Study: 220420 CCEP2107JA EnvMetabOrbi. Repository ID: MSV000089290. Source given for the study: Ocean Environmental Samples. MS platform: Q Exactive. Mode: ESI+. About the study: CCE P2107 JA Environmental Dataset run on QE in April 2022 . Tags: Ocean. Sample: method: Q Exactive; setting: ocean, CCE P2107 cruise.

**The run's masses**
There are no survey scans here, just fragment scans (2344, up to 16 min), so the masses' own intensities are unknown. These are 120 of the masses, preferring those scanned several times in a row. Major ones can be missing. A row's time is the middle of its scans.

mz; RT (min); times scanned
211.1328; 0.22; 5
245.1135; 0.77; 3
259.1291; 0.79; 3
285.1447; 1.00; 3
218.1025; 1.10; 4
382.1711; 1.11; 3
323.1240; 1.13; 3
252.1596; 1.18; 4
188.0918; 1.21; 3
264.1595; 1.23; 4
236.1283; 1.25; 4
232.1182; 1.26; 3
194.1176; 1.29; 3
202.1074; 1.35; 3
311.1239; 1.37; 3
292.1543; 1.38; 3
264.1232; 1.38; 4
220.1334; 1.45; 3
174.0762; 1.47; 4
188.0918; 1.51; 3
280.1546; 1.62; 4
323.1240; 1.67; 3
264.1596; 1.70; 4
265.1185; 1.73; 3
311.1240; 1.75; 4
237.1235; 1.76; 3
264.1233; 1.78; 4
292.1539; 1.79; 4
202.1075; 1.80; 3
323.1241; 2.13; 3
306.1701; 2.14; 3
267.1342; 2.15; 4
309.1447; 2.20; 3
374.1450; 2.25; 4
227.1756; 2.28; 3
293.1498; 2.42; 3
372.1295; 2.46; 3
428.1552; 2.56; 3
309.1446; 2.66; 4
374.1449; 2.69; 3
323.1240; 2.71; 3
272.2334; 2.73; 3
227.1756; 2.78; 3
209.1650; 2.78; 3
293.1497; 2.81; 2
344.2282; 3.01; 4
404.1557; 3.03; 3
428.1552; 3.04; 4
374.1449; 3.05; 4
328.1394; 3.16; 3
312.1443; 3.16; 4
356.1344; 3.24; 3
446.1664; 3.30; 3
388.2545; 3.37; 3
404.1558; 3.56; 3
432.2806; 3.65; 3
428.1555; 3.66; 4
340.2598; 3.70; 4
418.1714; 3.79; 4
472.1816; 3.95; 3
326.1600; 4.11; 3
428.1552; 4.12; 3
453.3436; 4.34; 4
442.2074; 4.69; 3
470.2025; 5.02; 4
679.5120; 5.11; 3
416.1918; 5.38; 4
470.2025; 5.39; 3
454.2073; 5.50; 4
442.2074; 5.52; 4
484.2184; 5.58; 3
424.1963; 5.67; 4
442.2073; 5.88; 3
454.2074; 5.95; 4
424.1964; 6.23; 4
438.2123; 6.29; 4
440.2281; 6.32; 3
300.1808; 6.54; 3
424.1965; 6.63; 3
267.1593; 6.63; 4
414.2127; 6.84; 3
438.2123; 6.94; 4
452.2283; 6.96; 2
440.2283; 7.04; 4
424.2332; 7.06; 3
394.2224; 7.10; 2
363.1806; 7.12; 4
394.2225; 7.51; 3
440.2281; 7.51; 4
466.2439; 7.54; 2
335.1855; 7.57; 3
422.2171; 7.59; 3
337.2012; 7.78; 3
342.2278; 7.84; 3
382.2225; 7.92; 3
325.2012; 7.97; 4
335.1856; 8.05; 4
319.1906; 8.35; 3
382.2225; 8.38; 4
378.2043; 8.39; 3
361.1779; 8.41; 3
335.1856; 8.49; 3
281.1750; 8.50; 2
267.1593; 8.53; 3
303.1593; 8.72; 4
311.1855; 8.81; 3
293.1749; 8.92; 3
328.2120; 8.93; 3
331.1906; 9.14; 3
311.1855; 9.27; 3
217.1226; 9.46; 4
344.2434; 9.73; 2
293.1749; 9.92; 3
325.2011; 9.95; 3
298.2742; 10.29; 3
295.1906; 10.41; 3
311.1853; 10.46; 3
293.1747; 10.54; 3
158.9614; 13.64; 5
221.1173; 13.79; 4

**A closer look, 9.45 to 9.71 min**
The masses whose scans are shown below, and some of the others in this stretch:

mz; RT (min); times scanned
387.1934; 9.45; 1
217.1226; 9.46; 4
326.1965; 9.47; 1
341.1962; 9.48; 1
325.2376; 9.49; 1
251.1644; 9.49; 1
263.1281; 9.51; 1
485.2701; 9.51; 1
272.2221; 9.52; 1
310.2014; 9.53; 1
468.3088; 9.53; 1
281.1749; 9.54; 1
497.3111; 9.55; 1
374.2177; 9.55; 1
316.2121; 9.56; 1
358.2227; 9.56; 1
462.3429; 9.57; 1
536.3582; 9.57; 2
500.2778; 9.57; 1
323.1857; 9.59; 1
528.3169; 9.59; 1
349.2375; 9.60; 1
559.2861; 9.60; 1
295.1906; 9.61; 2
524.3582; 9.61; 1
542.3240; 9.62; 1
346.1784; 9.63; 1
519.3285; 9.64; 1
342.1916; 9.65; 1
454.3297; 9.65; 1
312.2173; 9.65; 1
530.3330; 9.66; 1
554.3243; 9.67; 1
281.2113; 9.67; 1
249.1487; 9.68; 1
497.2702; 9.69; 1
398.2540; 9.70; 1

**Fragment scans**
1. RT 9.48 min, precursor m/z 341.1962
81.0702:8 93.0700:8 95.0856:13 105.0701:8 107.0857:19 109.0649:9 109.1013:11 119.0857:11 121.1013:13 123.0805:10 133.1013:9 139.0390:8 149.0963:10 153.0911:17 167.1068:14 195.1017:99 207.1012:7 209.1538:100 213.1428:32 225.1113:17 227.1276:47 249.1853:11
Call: C18H29O6+; most likely C18H28O6 as [M+H]+. No structure assigned.
Fragment ions: 249.1853 = C16H25O2+ loss of C2H4O4 | 227.1276 = C12H19O4+ | 209.1538 = C13H21O2+ | 207.1012 = C12H15O3+ | 195.1017 = C11H15O3+ | 167.1068 = C10H15O2+ | 153.0911 = C9H13O2+ | 149.0963 = C10H13O+ | 139.0390 = C7H7O3+ | 133.1013 = C10H13+ | 123.0805 = C8H11O+ | 121.1013 = C9H13+ | 119.0857 = C9H11+ | 109.1013 = C8H13+ | 109.0649 = C7H9O+ | 107.0857 = C8H11+ | 105.0701 = C8H9+ | 95.0856 = C7H11+ | 93.0700 = C7H9+ | 81.0702 = C6H9+

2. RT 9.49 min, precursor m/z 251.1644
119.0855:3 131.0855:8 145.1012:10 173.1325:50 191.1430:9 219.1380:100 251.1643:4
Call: Ion formula C15H23O3+; adduct and structure open.
Fragment ions: 251.1643 = C15H23O3+ (precursor) | 219.1380 = C14H19O2+ loss of CH4O | 191.1430 = C13H19O+ loss of C2H4O2 | 173.1325 = C13H17+ loss of C2H6O3 | 145.1012 = C11H13+ | 131.0855 = C10H11+

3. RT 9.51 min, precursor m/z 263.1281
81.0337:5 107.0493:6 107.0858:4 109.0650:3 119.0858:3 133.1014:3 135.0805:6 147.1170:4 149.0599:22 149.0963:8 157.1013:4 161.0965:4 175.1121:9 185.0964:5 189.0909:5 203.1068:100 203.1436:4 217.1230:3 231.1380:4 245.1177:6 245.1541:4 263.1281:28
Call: Ion formula C15H19O4+; adduct and structure open.
Fragment ions: 263.1281 = C15H19O4+ (precursor) | 245.1177 = C15H17O3+ loss of H2O | 203.1068 = C13H15O2+ loss of C2H4O2 | 189.0909 = C12H13O2+ loss of C3H6O2 | 185.0964 = C13H13O+ loss of C2H6O3 | 175.1121 = C12H15O+ loss of C3H4O3 | 161.0965 = C11H13O+ | 157.1013 = C12H13+ | 149.0963 = C10H13O+ | 149.0599 = C9H9O2+ | 135.0805 = C9H11O+ | 107.0858 = C8H11+ | 107.0493 = C7H7O+ | 81.0337 = C5H5O+

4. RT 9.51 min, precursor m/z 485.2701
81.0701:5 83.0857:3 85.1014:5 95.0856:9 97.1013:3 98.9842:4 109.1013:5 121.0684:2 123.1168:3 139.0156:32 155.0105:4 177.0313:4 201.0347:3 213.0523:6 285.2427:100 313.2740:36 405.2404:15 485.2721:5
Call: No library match. Formula: undetermined. Low-mass fragments fit 109.1013 C8H13+, 95.0856 C7H11+, 85.1014 C6H13+, 81.0701 C6H9+.

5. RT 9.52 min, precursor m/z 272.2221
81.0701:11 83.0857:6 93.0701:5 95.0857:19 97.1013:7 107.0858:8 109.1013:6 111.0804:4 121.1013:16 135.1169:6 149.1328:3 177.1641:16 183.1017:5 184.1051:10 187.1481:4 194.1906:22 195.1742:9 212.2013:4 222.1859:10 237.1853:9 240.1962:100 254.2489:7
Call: Ion formula C15H30NO3+; adduct and structure open.
Fragment ions: 240.1962 = C14H26NO2+ loss of CH4O | 237.1853 = C15H25O2+ loss of H2O + NH3 | 222.1859 = C14H24NO+ | 195.1742 = C13H23O+ loss of C2H7NO2 | 194.1906 = C13H24N+ loss of C2H6O3 | 187.1481 = C14H19+ | 177.1641 = C13H21+ | 135.1169 = C10H15+ | 121.1013 = C9H13+ | 109.1013 = C8H13+ | 107.0858 = C8H11+ | 97.1013 = C7H13+ | 95.0857 = C7H11+ | 93.0701 = C7H9+ | 83.0857 = C6H11+ | 81.0701 = C6H9+

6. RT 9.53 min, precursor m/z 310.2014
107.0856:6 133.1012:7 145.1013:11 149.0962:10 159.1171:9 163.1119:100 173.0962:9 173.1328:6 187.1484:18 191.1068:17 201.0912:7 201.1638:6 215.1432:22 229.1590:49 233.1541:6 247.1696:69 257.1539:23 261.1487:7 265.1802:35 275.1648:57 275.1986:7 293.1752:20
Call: C17H28NO4+; most likely C17H24O4 as [M+NH4]+. No structure assigned.
Fragment ions: 293.1752 = C17H25O4+ loss of NH3 | 275.1648 = C17H23O3+ loss of H2O + NH3 | 265.1802 = C16H25O3+ loss of CH3NO | 261.1487 = C16H21O3+ | 257.1539 = C17H21O2+ loss of 2 H2O + NH3 | 247.1696 = C16H23O2+ loss of CH5NO2 | 233.1541 = C15H21O2+ loss of C2H7NO2 | 229.1590 = C16H21O+ | 215.1432 = C15H19O+ | 201.1638 = C15H21+ | 191.1068 = C12H15O2+ | 187.1484 = C14H19+ | 173.1328 = C13H17+ | 163.1119 = C11H15O+ | 159.1171 = C12H15+ | 149.0962 = C10H13O+ | 145.1013 = C11H13+ | 133.1012 = C10H13+ | 107.0856 = C8H11+
Ranked candidates for C17H24O4 [M+NH4]+: C=CCC1C(=O)OC2OC3(C)CCC4C(C)CCC1C24O3, p=0.10 | something else, p=0.90

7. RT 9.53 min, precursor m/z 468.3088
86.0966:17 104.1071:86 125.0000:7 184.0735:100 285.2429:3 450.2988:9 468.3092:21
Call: LPC 14:0, C22H46NO7P, [M+H]+; lysophosphatidylcholine by its class-specific fragments.
Fragment ions: 468.3092 = C22H47NO7P+ (precursor) | 450.2988 = C22H45NO6P+ loss of H2O | 184.0735 = C5H15NO4P+ | 125.0000 = C2H6O4P+ | 104.1071 = C5H14NO+ | 86.0966 = C5H12N+

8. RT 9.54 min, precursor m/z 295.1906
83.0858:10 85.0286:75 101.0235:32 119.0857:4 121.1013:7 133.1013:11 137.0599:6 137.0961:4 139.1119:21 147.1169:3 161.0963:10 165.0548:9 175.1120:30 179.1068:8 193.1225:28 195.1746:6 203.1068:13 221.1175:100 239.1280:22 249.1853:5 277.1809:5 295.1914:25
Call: C17H27O4+; most likely C17H26O4 as [M+H]+. No structure assigned.
Fragment ions: 295.1914 = C17H27O4+ (precursor) | 277.1809 = C17H25O3+ loss of H2O | 249.1853 = C16H25O2+ loss of CH2O2 | 239.1280 = C13H19O4+ loss of C4H8 | 221.1175 = C13H17O3+ loss of C4H10O | 195.1746 = C13H23O+ | 193.1225 = C12H17O2+ | 179.1068 = C11H15O2+ | 175.1120 = C12H15O+ | 165.0548 = C9H9O3+ | 161.0963 = C11H13O+ | 139.1119 = C9H15O+ | 137.0599 = C8H9O2+ | 133.1013 = C10H13+ | 121.1013 = C9H13+ | 119.0857 = C9H11+ | 101.0235 = C4H5O3+ | 85.0286 = C4H5O2+ | 83.0858 = C6H11+

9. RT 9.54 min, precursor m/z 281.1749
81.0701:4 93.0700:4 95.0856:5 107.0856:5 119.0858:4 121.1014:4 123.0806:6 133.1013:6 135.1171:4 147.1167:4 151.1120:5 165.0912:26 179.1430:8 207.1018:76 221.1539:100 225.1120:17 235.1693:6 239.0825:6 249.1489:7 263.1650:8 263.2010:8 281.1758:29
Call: C16H25O4+; most likely C16H24O4 as [M+H]+. No structure assigned.
Fragment ions: 281.1758 = C16H25O4+ (precursor) | 263.1650 = C16H23O3+ loss of H2O | 249.1489 = C15H21O3+ loss of CH4O | 235.1693 = C15H23O2+ loss of CH2O2 | 225.1120 = C12H17O4+ loss of C4H8 | 221.1539 = C14H21O2+ loss of C2H4O2 | 207.1018 = C12H15O3+ loss of C4H10O | 179.1430 = C12H19O+ | 165.0912 = C10H13O2+ | 151.1120 = C10H15O+ | 135.1171 = C10H15+ | 133.1013 = C10H13+ | 123.0806 = C8H11O+ | 121.1014 = C9H13+ | 107.0856 = C8H11+ | 95.0856 = C7H11+

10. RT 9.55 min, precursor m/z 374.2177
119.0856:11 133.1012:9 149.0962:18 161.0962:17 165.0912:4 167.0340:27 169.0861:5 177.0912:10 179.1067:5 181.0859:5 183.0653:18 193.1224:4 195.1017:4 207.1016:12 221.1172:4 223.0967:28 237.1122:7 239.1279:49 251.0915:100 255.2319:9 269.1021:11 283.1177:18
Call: C18H32NO7+; most likely C18H28O7 as [M+NH4]+. No structure assigned. Some main peaks are unassigned, so the spectrum may be mixed.

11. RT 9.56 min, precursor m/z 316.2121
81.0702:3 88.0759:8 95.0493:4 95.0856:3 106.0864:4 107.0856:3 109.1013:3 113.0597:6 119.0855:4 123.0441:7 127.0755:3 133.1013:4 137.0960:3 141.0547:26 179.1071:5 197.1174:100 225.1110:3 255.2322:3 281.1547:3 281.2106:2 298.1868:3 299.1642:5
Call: C16H30NO5+; most likely C16H26O5 as [M+NH4]+. No structure assigned.
Fragment ions: 197.1174 = C11H17O3+ | 141.0547 = C7H9O3+ | 123.0441 = C7H7O2+ | 119.0855 = C9H11+ | 113.0597 = C6H9O2+ | 95.0493 = C6H7O+

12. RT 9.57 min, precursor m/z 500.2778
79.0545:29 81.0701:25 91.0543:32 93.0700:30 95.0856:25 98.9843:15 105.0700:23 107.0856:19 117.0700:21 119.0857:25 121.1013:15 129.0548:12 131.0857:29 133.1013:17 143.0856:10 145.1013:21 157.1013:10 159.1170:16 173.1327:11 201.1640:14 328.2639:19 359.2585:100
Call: lysophosphatidylethanolamine; LPE 20:5; C25H42NO7P; [M+H]+. Double-bond position and branching are not determined.
Fragment ions: 359.2585 = C23H35O3+ | 328.2639 = C22H34NO+ | 201.1640 = C15H21+ | 173.1327 = C13H17+ | 159.1170 = C12H15+ | 157.1013 = C12H13+ | 145.1013 = C11H13+ | 143.0856 = C11H11+ | 133.1013 = C10H13+ | 131.0857 = C10H11+ | 129.0548 = C6H9O3+ | 121.1013 = C9H13+ | 119.0857 = C9H11+ | 117.0700 = C9H9+ | 107.0856 = C8H11+ | 105.0700 = C8H9+ | 98.9843 = H4O4P+ | 95.0856 = C7H11+ | 93.0700 = C7H9+ | 91.0543 = C7H7+ | 81.0701 = C6H9+ | 79.0545 = C6H7+

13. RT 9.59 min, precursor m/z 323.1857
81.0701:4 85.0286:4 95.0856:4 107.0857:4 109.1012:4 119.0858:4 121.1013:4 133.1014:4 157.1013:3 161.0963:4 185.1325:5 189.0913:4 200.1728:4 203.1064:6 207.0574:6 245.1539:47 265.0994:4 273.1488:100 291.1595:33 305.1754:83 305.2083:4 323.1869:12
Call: Ion formula C18H27O5+; adduct and structure open.
Fragment ions: 323.1869 = C18H27O5+ (precursor) | 305.1754 = C18H25O4+ loss of H2O | 291.1595 = C17H23O4+ loss of CH4O | 273.1488 = C17H21O3+ | 245.1539 = C16H21O2+ loss of C2H6O3 | 203.1064 = C13H15O2+ | 185.1325 = C14H17+ | 161.0963 = C11H13O+ | 133.1014 = C10H13+ | 121.1013 = C9H13+ | 119.0858 = C9H11+ | 109.1012 = C8H13+ | 107.0857 = C8H11+ | 95.0856 = C7H11+ | 85.0286 = C4H5O2+

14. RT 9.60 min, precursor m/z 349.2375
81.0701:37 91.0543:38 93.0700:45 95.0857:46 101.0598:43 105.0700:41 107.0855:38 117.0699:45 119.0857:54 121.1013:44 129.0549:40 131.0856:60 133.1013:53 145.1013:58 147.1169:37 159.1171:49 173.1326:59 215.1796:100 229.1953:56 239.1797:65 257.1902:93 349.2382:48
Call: Ion formula C21H33O4+; adduct and structure open.
Fragment ions: 349.2382 = C21H33O4+ (precursor) | 257.1902 = C18H25O+ loss of C3H8O3 | 239.1797 = C18H23+ | 229.1953 = C17H25+ | 215.1796 = C16H23+ | 173.1326 = C13H17+ | 159.1171 = C12H15+ | 147.1169 = C11H15+ | 145.1013 = C11H13+ | 133.1013 = C10H13+ | 131.0856 = C10H11+ | 129.0549 = C6H9O3+ | 121.1013 = C9H13+ | 119.0857 = C9H11+ | 117.0699 = C9H9+ | 107.0855 = C8H11+ | 105.0700 = C8H9+ | 101.0598 = C5H9O2+ | 95.0857 = C7H11+ | 93.0700 = C7H9+ | 91.0543 = C7H7+ | 81.0701 = C6H9+

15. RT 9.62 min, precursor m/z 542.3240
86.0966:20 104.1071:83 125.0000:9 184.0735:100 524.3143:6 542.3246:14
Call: Fragments are those of a lysophosphatidylcholine. Mass fits LPC 20:5, C28H48NO7P, as [M+H]+.
Fragment ions: 542.3246 = C28H49NO7P+ (precursor) | 524.3143 = C28H47NO6P+ loss of H2O | 184.0735 = C5H15NO4P+ | 125.0000 = C2H6O4P+ | 104.1071 = C5H14NO+ | 86.0966 = C5H12N+

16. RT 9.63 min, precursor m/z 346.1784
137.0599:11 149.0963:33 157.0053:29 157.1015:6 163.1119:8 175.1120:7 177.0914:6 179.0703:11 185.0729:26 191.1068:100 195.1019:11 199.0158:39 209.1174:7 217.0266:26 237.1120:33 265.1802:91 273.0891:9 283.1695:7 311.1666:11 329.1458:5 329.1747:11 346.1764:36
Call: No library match. Formula: undetermined. Low-mass fragments fit 163.1119 C11H15O+, 157.1015 C12H13+, 149.0963 C10H13O+, 137.0599 C8H9O2+.

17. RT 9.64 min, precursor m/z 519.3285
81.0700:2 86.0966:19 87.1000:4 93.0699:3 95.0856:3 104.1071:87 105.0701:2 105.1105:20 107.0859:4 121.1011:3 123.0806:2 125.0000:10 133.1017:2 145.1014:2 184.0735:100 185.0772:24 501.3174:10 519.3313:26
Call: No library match. Candidate ion formulas, none certain: C23H47ClF3N4O3+, score 0.73. If right, neutral C23H46ClF3N4O3, [M+H]+. If C23H47ClF3N4O3+: assigned ions: 501.3174 C23H45ClF3N4O2+, 125.0000 C3H6ClO3+, 104.1071 C5H14NO+, 86.0966 C5H12N+. Neutral losses: H2O to 501.3174.

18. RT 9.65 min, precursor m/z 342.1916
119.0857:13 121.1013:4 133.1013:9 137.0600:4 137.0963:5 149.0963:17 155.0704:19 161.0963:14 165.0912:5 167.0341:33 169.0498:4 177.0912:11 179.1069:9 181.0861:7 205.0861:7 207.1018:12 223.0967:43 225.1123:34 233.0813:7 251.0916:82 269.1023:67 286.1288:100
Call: Ion formula C17H28NO6+; adduct and structure open.
Fragment ions: 286.1288 = C13H20NO6+ loss of C4H8 | 269.1023 = C13H17O6+ loss of C4H11N | 225.1123 = C12H17O4+ | 223.0967 = C12H15O4+ | 207.1018 = C12H15O3+ | 181.0861 = C10H13O3+ | 179.1069 = C11H15O2+ | 177.0912 = C11H13O2+ | 169.0498 = C8H9O4+ | 167.0341 = C8H7O4+ | 165.0912 = C10H13O2+ | 161.0963 = C11H13O+ | 155.0704 = C8H11O3+ | 149.0963 = C10H13O+ | 137.0963 = C9H13O+ | 133.1013 = C10H13+ | 121.1013 = C9H13+ | 119.0857 = C9H11+

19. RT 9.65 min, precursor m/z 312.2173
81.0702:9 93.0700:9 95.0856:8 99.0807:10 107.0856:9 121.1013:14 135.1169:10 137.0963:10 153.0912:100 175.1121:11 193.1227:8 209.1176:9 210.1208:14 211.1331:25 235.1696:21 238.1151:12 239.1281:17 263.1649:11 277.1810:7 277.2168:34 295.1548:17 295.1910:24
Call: Comes out with scan 8, and together they fit one molecule, C17H26O4, as [M+H]+ there and [M+NH4]+ here. So this ion is probably C17H30NO4+.
Fragment ions: 295.1910 = C17H27O4+ loss of NH3 | 277.1810 = C17H25O3+ loss of H2O + NH3 | 263.1649 = C16H23O3+ | 239.1281 = C13H19O4+ loss of C4H11N | 235.1696 = C15H23O2+ loss of C2H7NO2 | 211.1331 = C12H19O3+ | 209.1176 = C12H17O3+ | 193.1227 = C12H17O2+ | 153.0912 = C9H13O2+ | 137.0963 = C9H13O+ | 135.1169 = C10H15+ | 121.1013 = C9H13+ | 107.0856 = C8H11+ | 99.0807 = C6H11O+ | 95.0856 = C7H11+ | 93.0700 = C7H9+ | 81.0702 = C6H9+

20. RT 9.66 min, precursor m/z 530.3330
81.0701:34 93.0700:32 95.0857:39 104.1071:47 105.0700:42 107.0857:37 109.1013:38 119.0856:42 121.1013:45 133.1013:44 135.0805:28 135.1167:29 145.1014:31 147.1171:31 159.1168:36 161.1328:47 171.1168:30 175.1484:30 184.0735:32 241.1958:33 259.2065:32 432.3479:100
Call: Precursor ion composition C27H48NO9+; no structure assigned.
Fragment ions: 259.2065 = C18H27O+ | 241.1958 = C18H25+ | 175.1484 = C13H19+ | 171.1168 = C13H15+ | 161.1328 = C12H17+ | 159.1168 = C12H15+ | 147.1171 = C11H15+ | 145.1014 = C11H13+ | 135.1167 = C10H15+ | 135.0805 = C9H11O+ | 133.1013 = C10H13+ | 121.1013 = C9H13+ | 119.0856 = C9H11+ | 109.1013 = C8H13+ | 107.0857 = C8H11+ | 105.0700 = C8H9+ | 95.0857 = C7H11+ | 93.0700 = C7H9+ | 81.0701 = C6H9+

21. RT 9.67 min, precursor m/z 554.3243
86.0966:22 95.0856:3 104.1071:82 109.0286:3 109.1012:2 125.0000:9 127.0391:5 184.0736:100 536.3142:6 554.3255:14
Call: Fragments are those of a lysophosphatidylcholine. Mass fits LPC 21:6, C29H48NO7P, as [M+H]+.
Fragment ions: 554.3255 = C29H49NO7P+ (precursor) | 536.3142 = C29H47NO6P+ loss of H2O | 184.0736 = C5H15NO4P+ | 127.0391 = C6H7O3+ | 125.0000 = C2H6O4P+ | 104.1071 = C5H14NO+ | 86.0966 = C5H12N+

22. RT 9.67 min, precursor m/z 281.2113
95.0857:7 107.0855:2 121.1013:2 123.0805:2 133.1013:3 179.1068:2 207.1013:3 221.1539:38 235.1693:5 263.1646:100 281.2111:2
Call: Ion formula C17H29O3+; adduct and structure open. Some main peaks are unassigned, so the spectrum may be mixed.

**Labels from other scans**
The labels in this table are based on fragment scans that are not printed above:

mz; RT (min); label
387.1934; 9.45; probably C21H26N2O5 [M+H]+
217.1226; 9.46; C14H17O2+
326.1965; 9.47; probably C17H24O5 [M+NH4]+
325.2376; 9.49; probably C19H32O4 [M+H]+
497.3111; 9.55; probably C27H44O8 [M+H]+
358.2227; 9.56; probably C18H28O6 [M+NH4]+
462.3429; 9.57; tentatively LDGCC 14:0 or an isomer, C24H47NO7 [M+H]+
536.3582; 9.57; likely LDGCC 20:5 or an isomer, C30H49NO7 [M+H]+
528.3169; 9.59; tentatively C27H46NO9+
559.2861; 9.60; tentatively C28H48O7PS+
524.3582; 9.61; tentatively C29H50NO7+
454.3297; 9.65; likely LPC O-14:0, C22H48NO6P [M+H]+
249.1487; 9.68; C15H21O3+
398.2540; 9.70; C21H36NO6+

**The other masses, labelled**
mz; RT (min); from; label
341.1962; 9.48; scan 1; probably C18H28O6 [M+H]+
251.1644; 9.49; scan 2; C15H23O3+
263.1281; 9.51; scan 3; C15H19O4+
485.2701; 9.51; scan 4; unknown
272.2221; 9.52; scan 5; C15H30NO3+
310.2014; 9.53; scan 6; probably C17H24O4 [M+NH4]+
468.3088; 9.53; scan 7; LPC 14:0, C22H46NO7P [M+H]+
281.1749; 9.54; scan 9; probably C16H24O4 [M+H]+
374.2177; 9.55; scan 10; probably C18H28O7 [M+NH4]+ (the spectrum may be mixed)
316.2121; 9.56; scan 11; probably C16H26O5 [M+NH4]+
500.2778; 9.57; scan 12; LPE 20:5, C25H42NO7P [M+H]+
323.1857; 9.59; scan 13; C18H27O5+
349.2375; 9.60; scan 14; C21H33O4+
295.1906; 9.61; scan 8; probably C17H26O4 [M+H]+
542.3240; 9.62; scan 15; LPC 20:5, C28H48NO7P [M+H]+
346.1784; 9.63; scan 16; unknown
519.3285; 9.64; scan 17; unknown
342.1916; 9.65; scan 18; C17H28NO6+
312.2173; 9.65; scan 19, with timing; probably [M+NH4]+ of the molecule that gives 295.1906 (C17H26O4)
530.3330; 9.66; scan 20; C27H48NO9+
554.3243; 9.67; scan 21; LPC 21:6, C29H48NO7P [M+H]+
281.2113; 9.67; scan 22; probably C17H29O3+ (the spectrum may be mixed)
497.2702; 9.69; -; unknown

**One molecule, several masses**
- At 9.61 min, 2 masses probably come from one molecule, C17H26O4: 295.1906 [M+H]+ and 312.2173 [M+NH4]+.